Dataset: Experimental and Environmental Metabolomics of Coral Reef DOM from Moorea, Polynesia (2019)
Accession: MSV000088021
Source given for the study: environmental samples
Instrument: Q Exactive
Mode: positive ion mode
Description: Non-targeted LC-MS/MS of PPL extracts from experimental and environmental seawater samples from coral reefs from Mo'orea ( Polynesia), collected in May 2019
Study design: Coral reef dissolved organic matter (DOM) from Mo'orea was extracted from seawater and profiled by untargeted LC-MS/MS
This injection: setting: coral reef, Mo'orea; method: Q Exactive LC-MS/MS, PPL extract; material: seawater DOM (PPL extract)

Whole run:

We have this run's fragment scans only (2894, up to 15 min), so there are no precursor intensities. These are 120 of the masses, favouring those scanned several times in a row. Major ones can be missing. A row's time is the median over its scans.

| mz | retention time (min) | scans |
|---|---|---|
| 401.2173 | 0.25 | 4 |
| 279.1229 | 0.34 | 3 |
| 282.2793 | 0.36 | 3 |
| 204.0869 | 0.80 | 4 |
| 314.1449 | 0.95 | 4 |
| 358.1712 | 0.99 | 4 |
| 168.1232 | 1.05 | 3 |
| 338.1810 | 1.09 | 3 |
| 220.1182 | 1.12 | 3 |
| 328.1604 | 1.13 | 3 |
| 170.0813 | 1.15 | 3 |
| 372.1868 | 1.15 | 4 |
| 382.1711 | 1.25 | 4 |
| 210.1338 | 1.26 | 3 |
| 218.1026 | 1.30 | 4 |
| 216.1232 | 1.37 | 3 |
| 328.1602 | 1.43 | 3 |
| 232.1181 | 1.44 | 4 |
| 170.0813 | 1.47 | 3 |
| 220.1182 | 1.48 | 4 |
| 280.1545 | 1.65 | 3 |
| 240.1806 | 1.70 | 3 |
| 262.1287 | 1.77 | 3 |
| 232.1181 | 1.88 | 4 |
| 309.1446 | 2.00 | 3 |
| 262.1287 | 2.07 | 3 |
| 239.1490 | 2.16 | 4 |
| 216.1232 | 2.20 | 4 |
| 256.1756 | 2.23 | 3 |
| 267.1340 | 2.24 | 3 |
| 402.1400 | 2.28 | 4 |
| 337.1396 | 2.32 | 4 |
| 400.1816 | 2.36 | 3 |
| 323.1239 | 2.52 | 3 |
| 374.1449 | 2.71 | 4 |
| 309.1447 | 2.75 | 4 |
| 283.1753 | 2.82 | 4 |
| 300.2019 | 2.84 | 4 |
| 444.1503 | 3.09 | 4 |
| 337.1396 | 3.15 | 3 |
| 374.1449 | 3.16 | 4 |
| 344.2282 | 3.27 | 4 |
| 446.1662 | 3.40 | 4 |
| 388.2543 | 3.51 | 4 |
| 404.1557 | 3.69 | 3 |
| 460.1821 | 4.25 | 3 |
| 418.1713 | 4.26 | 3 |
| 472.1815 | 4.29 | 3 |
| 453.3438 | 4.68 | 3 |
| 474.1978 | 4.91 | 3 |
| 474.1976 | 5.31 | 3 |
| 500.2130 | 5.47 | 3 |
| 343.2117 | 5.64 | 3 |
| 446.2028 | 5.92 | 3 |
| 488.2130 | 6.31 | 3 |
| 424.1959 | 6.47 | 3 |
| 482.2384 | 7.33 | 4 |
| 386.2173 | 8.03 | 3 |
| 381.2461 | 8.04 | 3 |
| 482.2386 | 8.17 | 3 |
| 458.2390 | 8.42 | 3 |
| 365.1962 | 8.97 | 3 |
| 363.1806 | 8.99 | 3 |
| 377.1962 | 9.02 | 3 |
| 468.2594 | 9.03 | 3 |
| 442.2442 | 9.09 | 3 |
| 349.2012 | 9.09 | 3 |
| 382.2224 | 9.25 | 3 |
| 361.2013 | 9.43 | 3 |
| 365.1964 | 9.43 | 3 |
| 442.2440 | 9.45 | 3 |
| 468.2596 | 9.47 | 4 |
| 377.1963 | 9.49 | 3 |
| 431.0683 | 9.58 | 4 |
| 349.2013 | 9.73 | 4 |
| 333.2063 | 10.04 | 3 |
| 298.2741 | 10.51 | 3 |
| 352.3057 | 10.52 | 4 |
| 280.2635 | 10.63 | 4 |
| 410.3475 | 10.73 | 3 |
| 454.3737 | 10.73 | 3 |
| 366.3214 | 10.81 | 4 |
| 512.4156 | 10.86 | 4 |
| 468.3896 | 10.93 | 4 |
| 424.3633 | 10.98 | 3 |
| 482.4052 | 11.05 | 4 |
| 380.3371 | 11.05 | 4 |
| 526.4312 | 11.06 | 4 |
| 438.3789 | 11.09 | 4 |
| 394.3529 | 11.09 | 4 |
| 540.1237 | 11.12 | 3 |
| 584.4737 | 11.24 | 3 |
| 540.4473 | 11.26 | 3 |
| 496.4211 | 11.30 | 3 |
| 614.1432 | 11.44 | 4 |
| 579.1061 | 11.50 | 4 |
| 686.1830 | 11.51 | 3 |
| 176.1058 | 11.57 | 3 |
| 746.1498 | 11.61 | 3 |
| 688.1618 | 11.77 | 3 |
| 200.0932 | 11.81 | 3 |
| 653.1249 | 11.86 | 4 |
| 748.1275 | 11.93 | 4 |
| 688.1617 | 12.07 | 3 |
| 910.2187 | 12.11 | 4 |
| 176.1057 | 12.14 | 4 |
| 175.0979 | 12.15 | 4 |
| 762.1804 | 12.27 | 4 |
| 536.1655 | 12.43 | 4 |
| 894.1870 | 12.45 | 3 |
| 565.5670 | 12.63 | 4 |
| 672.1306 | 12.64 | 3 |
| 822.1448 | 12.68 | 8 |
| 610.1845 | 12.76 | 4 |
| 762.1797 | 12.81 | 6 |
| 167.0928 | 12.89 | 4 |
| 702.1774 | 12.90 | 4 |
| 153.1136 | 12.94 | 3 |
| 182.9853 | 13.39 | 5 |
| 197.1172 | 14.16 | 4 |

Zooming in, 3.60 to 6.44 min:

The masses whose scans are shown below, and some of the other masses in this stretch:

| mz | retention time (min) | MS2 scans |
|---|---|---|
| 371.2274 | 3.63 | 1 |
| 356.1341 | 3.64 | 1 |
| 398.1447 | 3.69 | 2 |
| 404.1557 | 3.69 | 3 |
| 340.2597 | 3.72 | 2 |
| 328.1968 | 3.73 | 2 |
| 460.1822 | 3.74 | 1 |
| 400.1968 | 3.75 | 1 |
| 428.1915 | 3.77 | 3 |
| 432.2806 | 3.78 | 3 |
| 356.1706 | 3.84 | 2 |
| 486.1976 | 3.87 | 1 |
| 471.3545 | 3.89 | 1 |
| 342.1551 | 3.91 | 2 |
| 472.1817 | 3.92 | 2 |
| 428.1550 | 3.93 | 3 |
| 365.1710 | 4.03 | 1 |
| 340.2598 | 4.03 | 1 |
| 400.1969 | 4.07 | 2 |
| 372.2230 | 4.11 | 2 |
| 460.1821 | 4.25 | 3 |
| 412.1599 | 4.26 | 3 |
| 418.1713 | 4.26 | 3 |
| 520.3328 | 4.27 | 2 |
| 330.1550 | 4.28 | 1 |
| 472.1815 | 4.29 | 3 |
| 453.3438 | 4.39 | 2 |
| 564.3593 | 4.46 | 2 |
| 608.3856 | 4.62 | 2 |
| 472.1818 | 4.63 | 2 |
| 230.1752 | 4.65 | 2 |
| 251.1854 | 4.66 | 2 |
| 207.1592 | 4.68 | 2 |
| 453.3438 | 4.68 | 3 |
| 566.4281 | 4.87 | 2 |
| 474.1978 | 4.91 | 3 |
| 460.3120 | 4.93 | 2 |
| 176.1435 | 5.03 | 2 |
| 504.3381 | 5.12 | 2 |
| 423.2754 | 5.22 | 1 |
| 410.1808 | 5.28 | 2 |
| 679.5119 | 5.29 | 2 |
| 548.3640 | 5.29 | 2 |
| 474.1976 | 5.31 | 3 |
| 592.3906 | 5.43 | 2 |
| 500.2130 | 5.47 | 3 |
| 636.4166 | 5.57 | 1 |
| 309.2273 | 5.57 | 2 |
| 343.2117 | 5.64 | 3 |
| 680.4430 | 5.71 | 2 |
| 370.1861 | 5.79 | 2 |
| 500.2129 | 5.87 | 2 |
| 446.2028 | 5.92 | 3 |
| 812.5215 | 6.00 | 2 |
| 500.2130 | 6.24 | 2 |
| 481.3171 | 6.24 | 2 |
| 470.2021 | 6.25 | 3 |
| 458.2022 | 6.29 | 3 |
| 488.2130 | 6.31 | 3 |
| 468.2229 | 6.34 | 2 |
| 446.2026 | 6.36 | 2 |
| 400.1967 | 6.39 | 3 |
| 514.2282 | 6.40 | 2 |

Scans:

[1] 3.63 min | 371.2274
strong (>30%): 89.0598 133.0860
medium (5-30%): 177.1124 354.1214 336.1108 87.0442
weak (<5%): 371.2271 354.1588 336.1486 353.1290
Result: [M+H]+ of C16H34O9; best candidate, uncertain: Octaethylene glycol, OCCOCCOCCOCCOCCOCCOCCOCCO.
Peaks: 87.0442 C4H7O2+ | 89.0598 C4H9O2+ | 133.0860 C6H13O3+ | 177.1124 C8H17O4+ | 371.2271 C16H35O9+ (precursor)
Structure candidates for C16H34O9 [M+H]+, most likely first: Octaethylene glycol, OCCOCCOCCOCCOCCOCCOCCOCCO 65% | something else 35%

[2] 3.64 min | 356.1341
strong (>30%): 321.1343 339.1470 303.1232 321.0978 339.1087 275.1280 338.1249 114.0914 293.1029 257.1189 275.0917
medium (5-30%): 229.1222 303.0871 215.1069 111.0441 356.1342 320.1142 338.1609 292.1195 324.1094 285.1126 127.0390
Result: Composition C16H22NO8+; not identified further.
Peaks: 111.0441 C6H7O2+ | 127.0390 C6H7O3+ | 215.1069 C14H15O2+ | 229.1222 C15H17O2+ | 275.0917 C15H15O5+ | 293.1029 C15H17O6+ | 303.0871 C16H15O6+ | 320.1142 C16H18NO6+ | 321.0978 C16H17O7+ | 338.1249 C16H20NO7+ | 339.1087 C16H19O8+ | 356.1342 C16H22NO8+ (precursor)

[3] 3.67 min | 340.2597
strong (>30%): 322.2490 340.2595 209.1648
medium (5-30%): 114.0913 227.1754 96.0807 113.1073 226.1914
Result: [M+H]+ of C18H33N3O3, probably O=C1CCCCCNC(=O)CCCCCNC(=O)CCCCCN1.
Peaks: 96.0807 C6H10N+ | 113.1073 C6H13N2+ | 114.0913 C6H12NO+ | 209.1648 C12H21N2O+ | 226.1914 C12H24N3O+ | 227.1754 C12H23N2O2+ | 322.2490 C18H32N3O2+ | 340.2595 C18H34N3O3+ (precursor)
Structure candidates for C18H33N3O3 [M+H]+, most likely first: O=C1CCCCCNC(=O)CCCCCNC(=O)CCCCCN1 75% | something else 25%

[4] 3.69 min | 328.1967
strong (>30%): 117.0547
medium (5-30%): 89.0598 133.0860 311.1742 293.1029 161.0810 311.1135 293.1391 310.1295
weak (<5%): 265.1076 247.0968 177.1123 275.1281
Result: Tentatively COC(=O)COCCOCCOCCOCCOCCO or a related isomer (C13H26O8, [M+NH4]+).
Peaks: 89.0598 C4H9O2+ | 117.0547 C5H9O3+ | 133.0860 C6H13O3+ | 161.0810 C7H13O4+ | 177.1123 C8H17O4+
Structure candidates for C13H26O8 [M+NH4]+, most likely first: COC(=O)COCCOCCOCCOCCOCCO 24% | something else 76%

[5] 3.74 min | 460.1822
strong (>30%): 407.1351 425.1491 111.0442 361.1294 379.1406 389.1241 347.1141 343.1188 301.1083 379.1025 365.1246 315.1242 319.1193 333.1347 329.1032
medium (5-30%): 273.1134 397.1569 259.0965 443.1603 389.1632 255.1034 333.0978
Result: Composition C20H30NO11+; not identified further. A better scan would help confirm this.
Peaks: 111.0442 C6H7O2+ | 301.1083 C17H17O5+ | 329.1032 C18H17O6+ | 333.0978 C17H17O7+ | 333.1347 C18H21O6+ | 343.1188 C19H19O6+ | 361.1294 C19H21O7+ | 365.1246 C18H21O8+ | 379.1025 C18H19O9+ | 389.1241 C20H21O8+ | 407.1351 C20H23O9+

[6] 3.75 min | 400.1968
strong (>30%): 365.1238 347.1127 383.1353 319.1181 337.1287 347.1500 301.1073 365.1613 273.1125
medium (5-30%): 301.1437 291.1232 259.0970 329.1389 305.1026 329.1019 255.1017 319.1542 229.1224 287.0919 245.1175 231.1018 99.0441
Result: Likely formula C19H26O8 ([M+NH4]+, ion C19H30NO8+).
Peaks: 99.0441 C5H7O2+ | 255.1017 C16H15O3+ | 273.1125 C16H17O4+ | 287.0919 C16H15O5+ | 291.1232 C16H19O5+ | 301.1073 C17H17O5+ | 301.1437 C18H21O4+ | 305.1026 C16H17O6+ | 319.1181 C17H19O6+ | 319.1542 C18H23O5+ | 329.1389 C19H21O5+ | 337.1287 C17H21O7+ | 347.1500 C19H23O6+

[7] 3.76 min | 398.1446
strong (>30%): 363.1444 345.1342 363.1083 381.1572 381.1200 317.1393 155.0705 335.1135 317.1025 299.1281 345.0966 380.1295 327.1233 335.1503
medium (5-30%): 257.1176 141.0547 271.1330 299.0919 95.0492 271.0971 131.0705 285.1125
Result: Composition C18H24NO9+; not identified further.
Peaks: 95.0492 C6H7O+ | 131.0705 C6H11O3+ | 141.0547 C7H9O3+ | 155.0705 C8H11O3+ | 257.1176 C16H17O3+ | 271.0971 C16H15O4+ | 271.1330 C17H19O3+ | 285.1125 C17H17O4+ | 299.0919 C17H15O5+ | 317.1025 C17H17O6+ | 335.1135 C17H19O7+ | 345.0966 C18H17O7+ | 363.1083 C18H19O8+

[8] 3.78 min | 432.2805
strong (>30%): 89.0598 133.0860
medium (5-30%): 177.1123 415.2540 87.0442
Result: [M+NH4]+ of C18H38O10, probably Nonaethylene glycol, OCCOCCOCCOCCOCCOCCOCCOCCOCCO.
Peaks: 87.0442 C4H7O2+ | 89.0598 C4H9O2+ (piece *CCOCCO) | 133.0860 C6H13O3+ (piece *CCOCCOCCO) | 177.1123 C8H17O4+ (piece *CCOCCOCCOCCO) | 415.2540 C18H39O10+
Structure candidates for C18H38O10 [M+NH4]+, most likely first: Nonaethylene glycol, OCCOCCOCCOCCOCCOCCOCCOCCOCCO 88% | something else 12%

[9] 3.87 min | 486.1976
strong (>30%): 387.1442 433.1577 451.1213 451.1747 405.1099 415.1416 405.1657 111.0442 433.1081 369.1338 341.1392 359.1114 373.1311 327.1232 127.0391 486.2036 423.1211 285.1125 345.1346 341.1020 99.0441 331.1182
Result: Composition C22H32NO11+; not identified further.

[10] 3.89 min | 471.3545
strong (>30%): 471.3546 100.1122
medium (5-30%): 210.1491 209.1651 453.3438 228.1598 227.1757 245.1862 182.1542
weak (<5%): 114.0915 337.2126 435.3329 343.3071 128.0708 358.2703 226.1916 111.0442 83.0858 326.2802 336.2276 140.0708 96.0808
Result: Tentatively NCCCCCCNC(=O)CCCCC(=O)NCCCCCCNC(=O)CCCCC(=O)O or a related isomer (C24H46N4O5, [M+H]+).
Peaks: 83.0858 C6H11+ | 96.0808 C6H10N+ | 100.1122 C6H14N+ | 111.0442 C6H7O2+ | 114.0915 C6H12NO+ | 128.0708 C6H10NO2+ | 140.0708 C7H10NO2+ | 182.1542 C11H20NO+ | 209.1651 C12H21N2O+ | 210.1491 C12H20NO2+ | 226.1916 C12H24N3O+ | 227.1757 C12H23N2O2+ | 228.1598 C12H22NO3+ | 245.1862 C12H25N2O3+ | 326.2802 C18H36N3O2+ | 343.3071 C18H39N4O2+ | 358.2703 C18H36N3O4+ | 435.3329 C24H43N4O3+ | 453.3438 C24H45N4O4+ | 471.3546 C24H47N4O5+ (precursor)
Structure candidates for C24H46N4O5 [M+H]+, most likely first: NCCCCCCNC(=O)CCCCC(=O)NCCCCCCNC(=O)CCCCC(=O)O 39% | something else 61%

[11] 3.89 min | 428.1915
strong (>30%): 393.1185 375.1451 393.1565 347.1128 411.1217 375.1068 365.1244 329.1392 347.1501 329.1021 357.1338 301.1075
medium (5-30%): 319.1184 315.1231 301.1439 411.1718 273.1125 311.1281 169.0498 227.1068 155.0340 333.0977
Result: Likely formula C20H26O9 ([M+NH4]+, ion C20H30NO9+).
Peaks: 155.0340 C7H7O4+ | 169.0498 C8H9O4+ | 227.1068 C15H15O2+ | 301.1075 C17H17O5+ | 301.1439 C18H21O4+ | 311.1281 C19H19O4+ | 315.1231 C18H19O5+ | 319.1184 C17H19O6+ | 329.1021 C18H17O6+ | 329.1392 C19H21O5+ | 333.0977 C17H17O7+ | 347.1128 C18H19O7+ | 347.1501 C19H23O6+ | 357.1338 C20H21O6+ | 365.1244 C18H21O8+ | 375.1451 C20H23O7+

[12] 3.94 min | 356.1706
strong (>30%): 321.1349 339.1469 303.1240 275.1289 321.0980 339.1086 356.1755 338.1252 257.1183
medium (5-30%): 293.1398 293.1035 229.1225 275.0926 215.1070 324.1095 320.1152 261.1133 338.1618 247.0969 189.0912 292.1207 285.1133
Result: Likely formula C17H22O7 ([M+NH4]+, ion C17H26NO7+).

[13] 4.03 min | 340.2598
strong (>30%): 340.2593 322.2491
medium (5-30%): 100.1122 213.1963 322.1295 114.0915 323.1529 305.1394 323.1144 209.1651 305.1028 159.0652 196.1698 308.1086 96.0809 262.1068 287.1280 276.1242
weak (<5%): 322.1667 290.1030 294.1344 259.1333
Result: Composition C18H34N3O3+; not identified further. A better scan would help confirm this.

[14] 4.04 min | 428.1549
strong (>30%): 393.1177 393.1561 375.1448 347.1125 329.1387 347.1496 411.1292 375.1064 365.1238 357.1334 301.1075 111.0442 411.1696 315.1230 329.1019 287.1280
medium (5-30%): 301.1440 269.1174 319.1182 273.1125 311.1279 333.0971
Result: Likely formula C19H22O10 ([M+NH4]+, ion C19H26NO10+).
Peaks: 111.0442 C6H7O2+ | 269.1174 C17H17O3+ | 273.1125 C16H17O4+ | 287.1280 C17H19O4+ | 301.1075 C17H17O5+ | 301.1440 C18H21O4+ | 315.1230 C18H19O5+ | 319.1182 C17H19O6+ | 329.1019 C18H17O6+ | 333.0971 C17H17O7+ | 347.1125 C18H19O7+ | 365.1238 C18H21O8+ | 393.1177 C19H21O9+ | 411.1292 C19H23O10+

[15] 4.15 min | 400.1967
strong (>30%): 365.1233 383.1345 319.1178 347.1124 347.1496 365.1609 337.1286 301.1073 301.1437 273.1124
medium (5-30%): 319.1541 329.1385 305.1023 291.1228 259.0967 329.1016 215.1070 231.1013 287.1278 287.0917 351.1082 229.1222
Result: Likely formula C19H26O8 ([M+NH4]+, ion C19H30NO8+).
Peaks: 215.1070 C14H15O2+ | 273.1124 C16H17O4+ | 287.0917 C16H15O5+ | 287.1278 C17H19O4+ | 291.1228 C16H19O5+ | 301.1073 C17H17O5+ | 301.1437 C18H21O4+ | 305.1023 C16H17O6+ | 319.1178 C17H19O6+ | 319.1541 C18H23O5+ | 329.1385 C19H21O5+ | 337.1286 C17H21O7+ | 347.1496 C19H23O6+ | 365.1609 C19H25O7+

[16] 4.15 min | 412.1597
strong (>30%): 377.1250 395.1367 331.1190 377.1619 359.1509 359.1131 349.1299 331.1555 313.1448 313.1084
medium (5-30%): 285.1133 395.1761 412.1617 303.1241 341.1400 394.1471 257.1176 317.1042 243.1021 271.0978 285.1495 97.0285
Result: Likely formula C19H22O9 ([M+NH4]+, ion C19H26NO9+).

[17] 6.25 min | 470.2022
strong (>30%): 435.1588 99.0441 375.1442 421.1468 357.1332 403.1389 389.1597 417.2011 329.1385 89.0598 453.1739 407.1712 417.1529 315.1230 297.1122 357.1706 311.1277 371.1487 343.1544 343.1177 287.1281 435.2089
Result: Composition C22H32NO10+; not identified further.
Peaks: 89.0598 C4H9O2+ | 99.0441 C5H7O2+ | 287.1281 C17H19O4+ | 311.1277 C19H19O4+ | 329.1385 C19H21O5+ | 343.1177 C19H19O6+ | 343.1544 C20H23O5+ | 357.1332 C20H21O6+ | 357.1706 C21H25O5+ | 371.1487 C21H23O6+ | 375.1442 C20H23O7+ | 389.1597 C21H25O7+ | 403.1389 C21H23O8+ | 407.1712 C21H27O8+ | 417.2011 C19H31NO9+•

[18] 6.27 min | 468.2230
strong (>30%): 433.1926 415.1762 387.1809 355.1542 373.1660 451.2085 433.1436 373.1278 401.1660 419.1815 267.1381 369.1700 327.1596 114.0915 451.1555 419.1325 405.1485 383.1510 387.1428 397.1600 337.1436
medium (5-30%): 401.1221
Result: Composition C23H34NO9+; not identified further.
Peaks: 327.1596 C20H23O4+ | 337.1436 C21H21O4+ | 355.1542 C21H23O5+ | 369.1700 C22H25O5+ | 373.1278 C20H21O7+ | 373.1660 C21H25O6+ | 387.1809 C22H27O6+ | 415.1762 C23H27O7+

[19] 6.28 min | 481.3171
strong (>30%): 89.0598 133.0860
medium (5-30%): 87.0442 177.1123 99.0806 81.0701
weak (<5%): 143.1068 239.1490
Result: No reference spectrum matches. Tentative formulas, best first: C27H45O7+, score 0.44. By mass alone: 133.0860 C6H13O3+, 99.0806 C6H11O+, 89.0598 C4H9O2+, 87.0442 C4H7O2+, 81.0701 C6H9+.

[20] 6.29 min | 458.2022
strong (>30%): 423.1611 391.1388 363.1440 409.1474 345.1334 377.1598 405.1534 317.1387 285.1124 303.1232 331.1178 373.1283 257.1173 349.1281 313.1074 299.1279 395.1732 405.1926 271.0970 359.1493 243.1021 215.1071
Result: Likely formula C21H28O10 ([M+NH4]+, ion C21H32NO10+).
Peaks: 215.1071 C14H15O2+ | 243.1021 C15H15O3+ | 299.1279 C18H19O4+ | 313.1074 C18H17O5+ | 317.1387 C18H21O5+ | 331.1178 C18H19O6+ | 345.1334 C19H21O6+ | 349.1281 C18H21O7+ | 359.1493 C20H23O6+ | 363.1440 C19H23O7+ | 373.1283 C20H21O7+ | 377.1598 C20H25O7+ | 391.1388 C20H23O8+ | 405.1534 C21H25O8+

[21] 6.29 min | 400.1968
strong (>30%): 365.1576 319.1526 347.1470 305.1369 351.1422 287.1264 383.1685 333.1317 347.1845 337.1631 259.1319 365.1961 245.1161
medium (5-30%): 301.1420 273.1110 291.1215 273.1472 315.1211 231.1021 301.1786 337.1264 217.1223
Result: Composition C19H30NO8+; not identified further. A better scan would help confirm this.

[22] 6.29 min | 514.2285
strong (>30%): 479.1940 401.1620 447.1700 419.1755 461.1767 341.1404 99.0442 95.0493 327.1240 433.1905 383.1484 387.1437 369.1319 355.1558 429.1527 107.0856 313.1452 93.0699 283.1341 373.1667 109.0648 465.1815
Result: Likely formula C24H32O11 ([M+NH4]+, ion C24H36NO11+).

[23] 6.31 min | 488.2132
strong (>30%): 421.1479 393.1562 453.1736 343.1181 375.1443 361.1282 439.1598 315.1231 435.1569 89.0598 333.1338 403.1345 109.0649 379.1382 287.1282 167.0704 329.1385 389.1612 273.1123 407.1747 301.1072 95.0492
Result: Likely formula C22H30O11 ([M+NH4]+, ion C22H34NO11+).
Peaks: 89.0598 C4H9O2+ | 95.0492 C6H7O+ | 109.0649 C7H9O+ | 167.0704 C9H11O3+ | 329.1385 C19H21O5+ | 343.1181 C19H19O6+ | 361.1282 C19H21O7+ | 375.1443 C20H23O7+ | 379.1382 C19H23O8+ | 389.1612 C21H25O7+ | 439.1598 C21H27O10+

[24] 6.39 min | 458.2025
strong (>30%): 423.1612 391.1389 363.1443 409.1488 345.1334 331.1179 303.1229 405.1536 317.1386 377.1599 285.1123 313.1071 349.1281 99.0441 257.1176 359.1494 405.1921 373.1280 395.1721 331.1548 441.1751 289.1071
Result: Likely formula C21H28O10 ([M+NH4]+, ion C21H32NO10+).
Peaks: 99.0441 C5H7O2+ | 313.1071 C18H17O5+ | 317.1386 C18H21O5+ | 331.1179 C18H19O6+ | 331.1548 C19H23O5+ | 345.1334 C19H21O6+ | 349.1281 C18H21O7+ | 359.1494 C20H23O6+ | 363.1443 C19H23O7+ | 373.1280 C20H21O7+ | 377.1599 C20H25O7+ | 391.1389 C20H23O8+ | 405.1536 C21H25O8+ | 409.1488 C20H25O9+ | 441.1751 C21H29O10+

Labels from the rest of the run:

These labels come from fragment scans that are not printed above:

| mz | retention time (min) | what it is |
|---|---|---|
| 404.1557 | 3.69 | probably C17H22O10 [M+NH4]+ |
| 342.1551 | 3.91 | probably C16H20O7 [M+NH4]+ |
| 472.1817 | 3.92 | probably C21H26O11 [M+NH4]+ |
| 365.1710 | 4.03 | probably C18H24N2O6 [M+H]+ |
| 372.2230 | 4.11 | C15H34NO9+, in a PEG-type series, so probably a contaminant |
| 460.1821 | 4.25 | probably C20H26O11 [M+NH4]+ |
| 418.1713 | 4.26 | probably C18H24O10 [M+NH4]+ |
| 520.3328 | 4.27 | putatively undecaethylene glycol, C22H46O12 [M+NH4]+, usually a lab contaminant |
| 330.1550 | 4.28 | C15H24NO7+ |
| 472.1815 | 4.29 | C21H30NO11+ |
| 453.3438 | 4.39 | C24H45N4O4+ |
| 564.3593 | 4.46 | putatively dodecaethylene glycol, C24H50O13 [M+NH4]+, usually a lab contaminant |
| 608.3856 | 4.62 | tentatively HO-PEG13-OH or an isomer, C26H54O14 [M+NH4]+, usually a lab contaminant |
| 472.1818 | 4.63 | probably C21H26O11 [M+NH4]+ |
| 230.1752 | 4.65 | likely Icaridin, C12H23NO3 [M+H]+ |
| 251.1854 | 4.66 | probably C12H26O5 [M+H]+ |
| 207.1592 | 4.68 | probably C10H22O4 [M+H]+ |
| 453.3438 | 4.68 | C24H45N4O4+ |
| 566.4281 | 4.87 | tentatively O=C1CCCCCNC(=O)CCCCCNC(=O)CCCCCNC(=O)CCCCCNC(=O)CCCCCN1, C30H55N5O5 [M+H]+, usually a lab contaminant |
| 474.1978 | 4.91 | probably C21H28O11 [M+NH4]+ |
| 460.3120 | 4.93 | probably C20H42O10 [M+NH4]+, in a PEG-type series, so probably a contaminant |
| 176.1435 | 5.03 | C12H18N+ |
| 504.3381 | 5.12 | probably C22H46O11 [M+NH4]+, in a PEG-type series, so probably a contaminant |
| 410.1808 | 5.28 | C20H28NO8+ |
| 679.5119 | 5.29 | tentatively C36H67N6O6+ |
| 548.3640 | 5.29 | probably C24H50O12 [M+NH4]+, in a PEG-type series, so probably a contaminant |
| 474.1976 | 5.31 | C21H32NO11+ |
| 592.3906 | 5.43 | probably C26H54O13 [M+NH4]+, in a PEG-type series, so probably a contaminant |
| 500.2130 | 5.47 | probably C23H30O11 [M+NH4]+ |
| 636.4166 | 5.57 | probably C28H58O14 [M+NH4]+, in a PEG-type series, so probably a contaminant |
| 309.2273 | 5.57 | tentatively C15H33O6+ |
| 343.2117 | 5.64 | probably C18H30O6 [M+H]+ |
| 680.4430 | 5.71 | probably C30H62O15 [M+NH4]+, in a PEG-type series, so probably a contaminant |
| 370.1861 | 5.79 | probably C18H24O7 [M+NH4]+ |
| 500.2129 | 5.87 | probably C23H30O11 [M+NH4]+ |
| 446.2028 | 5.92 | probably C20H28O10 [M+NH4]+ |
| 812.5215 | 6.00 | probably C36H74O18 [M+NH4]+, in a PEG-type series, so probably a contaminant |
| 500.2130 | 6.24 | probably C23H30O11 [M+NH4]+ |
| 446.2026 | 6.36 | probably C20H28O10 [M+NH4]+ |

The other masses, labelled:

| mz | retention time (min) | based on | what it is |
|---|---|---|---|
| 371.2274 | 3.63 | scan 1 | tentatively Octaethylene glycol, C16H34O9 [M+H]+, usually a lab contaminant |
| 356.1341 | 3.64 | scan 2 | C16H22NO8+ |
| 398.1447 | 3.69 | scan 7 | C18H24NO9+ |
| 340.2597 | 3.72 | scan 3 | likely O=C1CCCCCNC(=O)CCCCCNC(=O)CCCCCN1, C18H33N3O3 [M+H]+, usually a lab contaminant |
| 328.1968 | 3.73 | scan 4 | tentatively COC(=O)COCCOCCOCCOCCOCCO or an isomer, C13H26O8 [M+NH4]+, usually a lab contaminant |
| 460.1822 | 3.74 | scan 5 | probably C20H30NO11+ |
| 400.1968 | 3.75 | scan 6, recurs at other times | probably C19H26O8 [M+NH4]+ (perhaps background, or a peak's tail) |
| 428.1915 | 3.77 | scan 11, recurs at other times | probably C20H26O9 [M+NH4]+ (perhaps background, or a peak's tail) |
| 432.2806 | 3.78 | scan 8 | likely Nonaethylene glycol, C18H38O10 [M+NH4]+, usually a lab contaminant |
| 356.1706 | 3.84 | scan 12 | probably C17H22O7 [M+NH4]+ |
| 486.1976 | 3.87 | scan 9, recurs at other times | probably C22H32NO11+ (perhaps background, or a peak's tail) |
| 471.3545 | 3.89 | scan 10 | tentatively NCCCCCCNC(=O)CCCCC(=O)NCCCCCCNC(=O)CCCCC(=O)O or an isomer, C24H46N4O5 [M+H]+, usually a lab contaminant |
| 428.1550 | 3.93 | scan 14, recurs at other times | probably C19H22O10 [M+NH4]+ (perhaps background, or a peak's tail) |
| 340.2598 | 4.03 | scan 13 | probably C18H34N3O3+ |
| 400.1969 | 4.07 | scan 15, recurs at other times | probably C19H26O8 [M+NH4]+ (perhaps background, or a peak's tail) |
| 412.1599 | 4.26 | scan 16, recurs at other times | probably C19H22O9 [M+NH4]+ (perhaps background, or a peak's tail) |
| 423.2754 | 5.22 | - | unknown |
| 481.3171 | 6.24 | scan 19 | unknown |
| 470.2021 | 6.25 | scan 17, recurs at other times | C22H32NO10+ (perhaps background, or a peak's tail) |
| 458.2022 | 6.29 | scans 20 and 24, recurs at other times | probably C21H28O10 [M+NH4]+ (perhaps background, or a peak's tail) |
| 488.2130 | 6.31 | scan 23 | probably C22H30O11 [M+NH4]+ |
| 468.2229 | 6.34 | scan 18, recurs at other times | C23H34NO9+ (perhaps background, or a peak's tail) |
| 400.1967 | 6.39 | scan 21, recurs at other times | probably C19H30NO8+ (perhaps background, or a peak's tail) |
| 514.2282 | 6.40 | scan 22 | probably C24H32O11 [M+NH4]+ |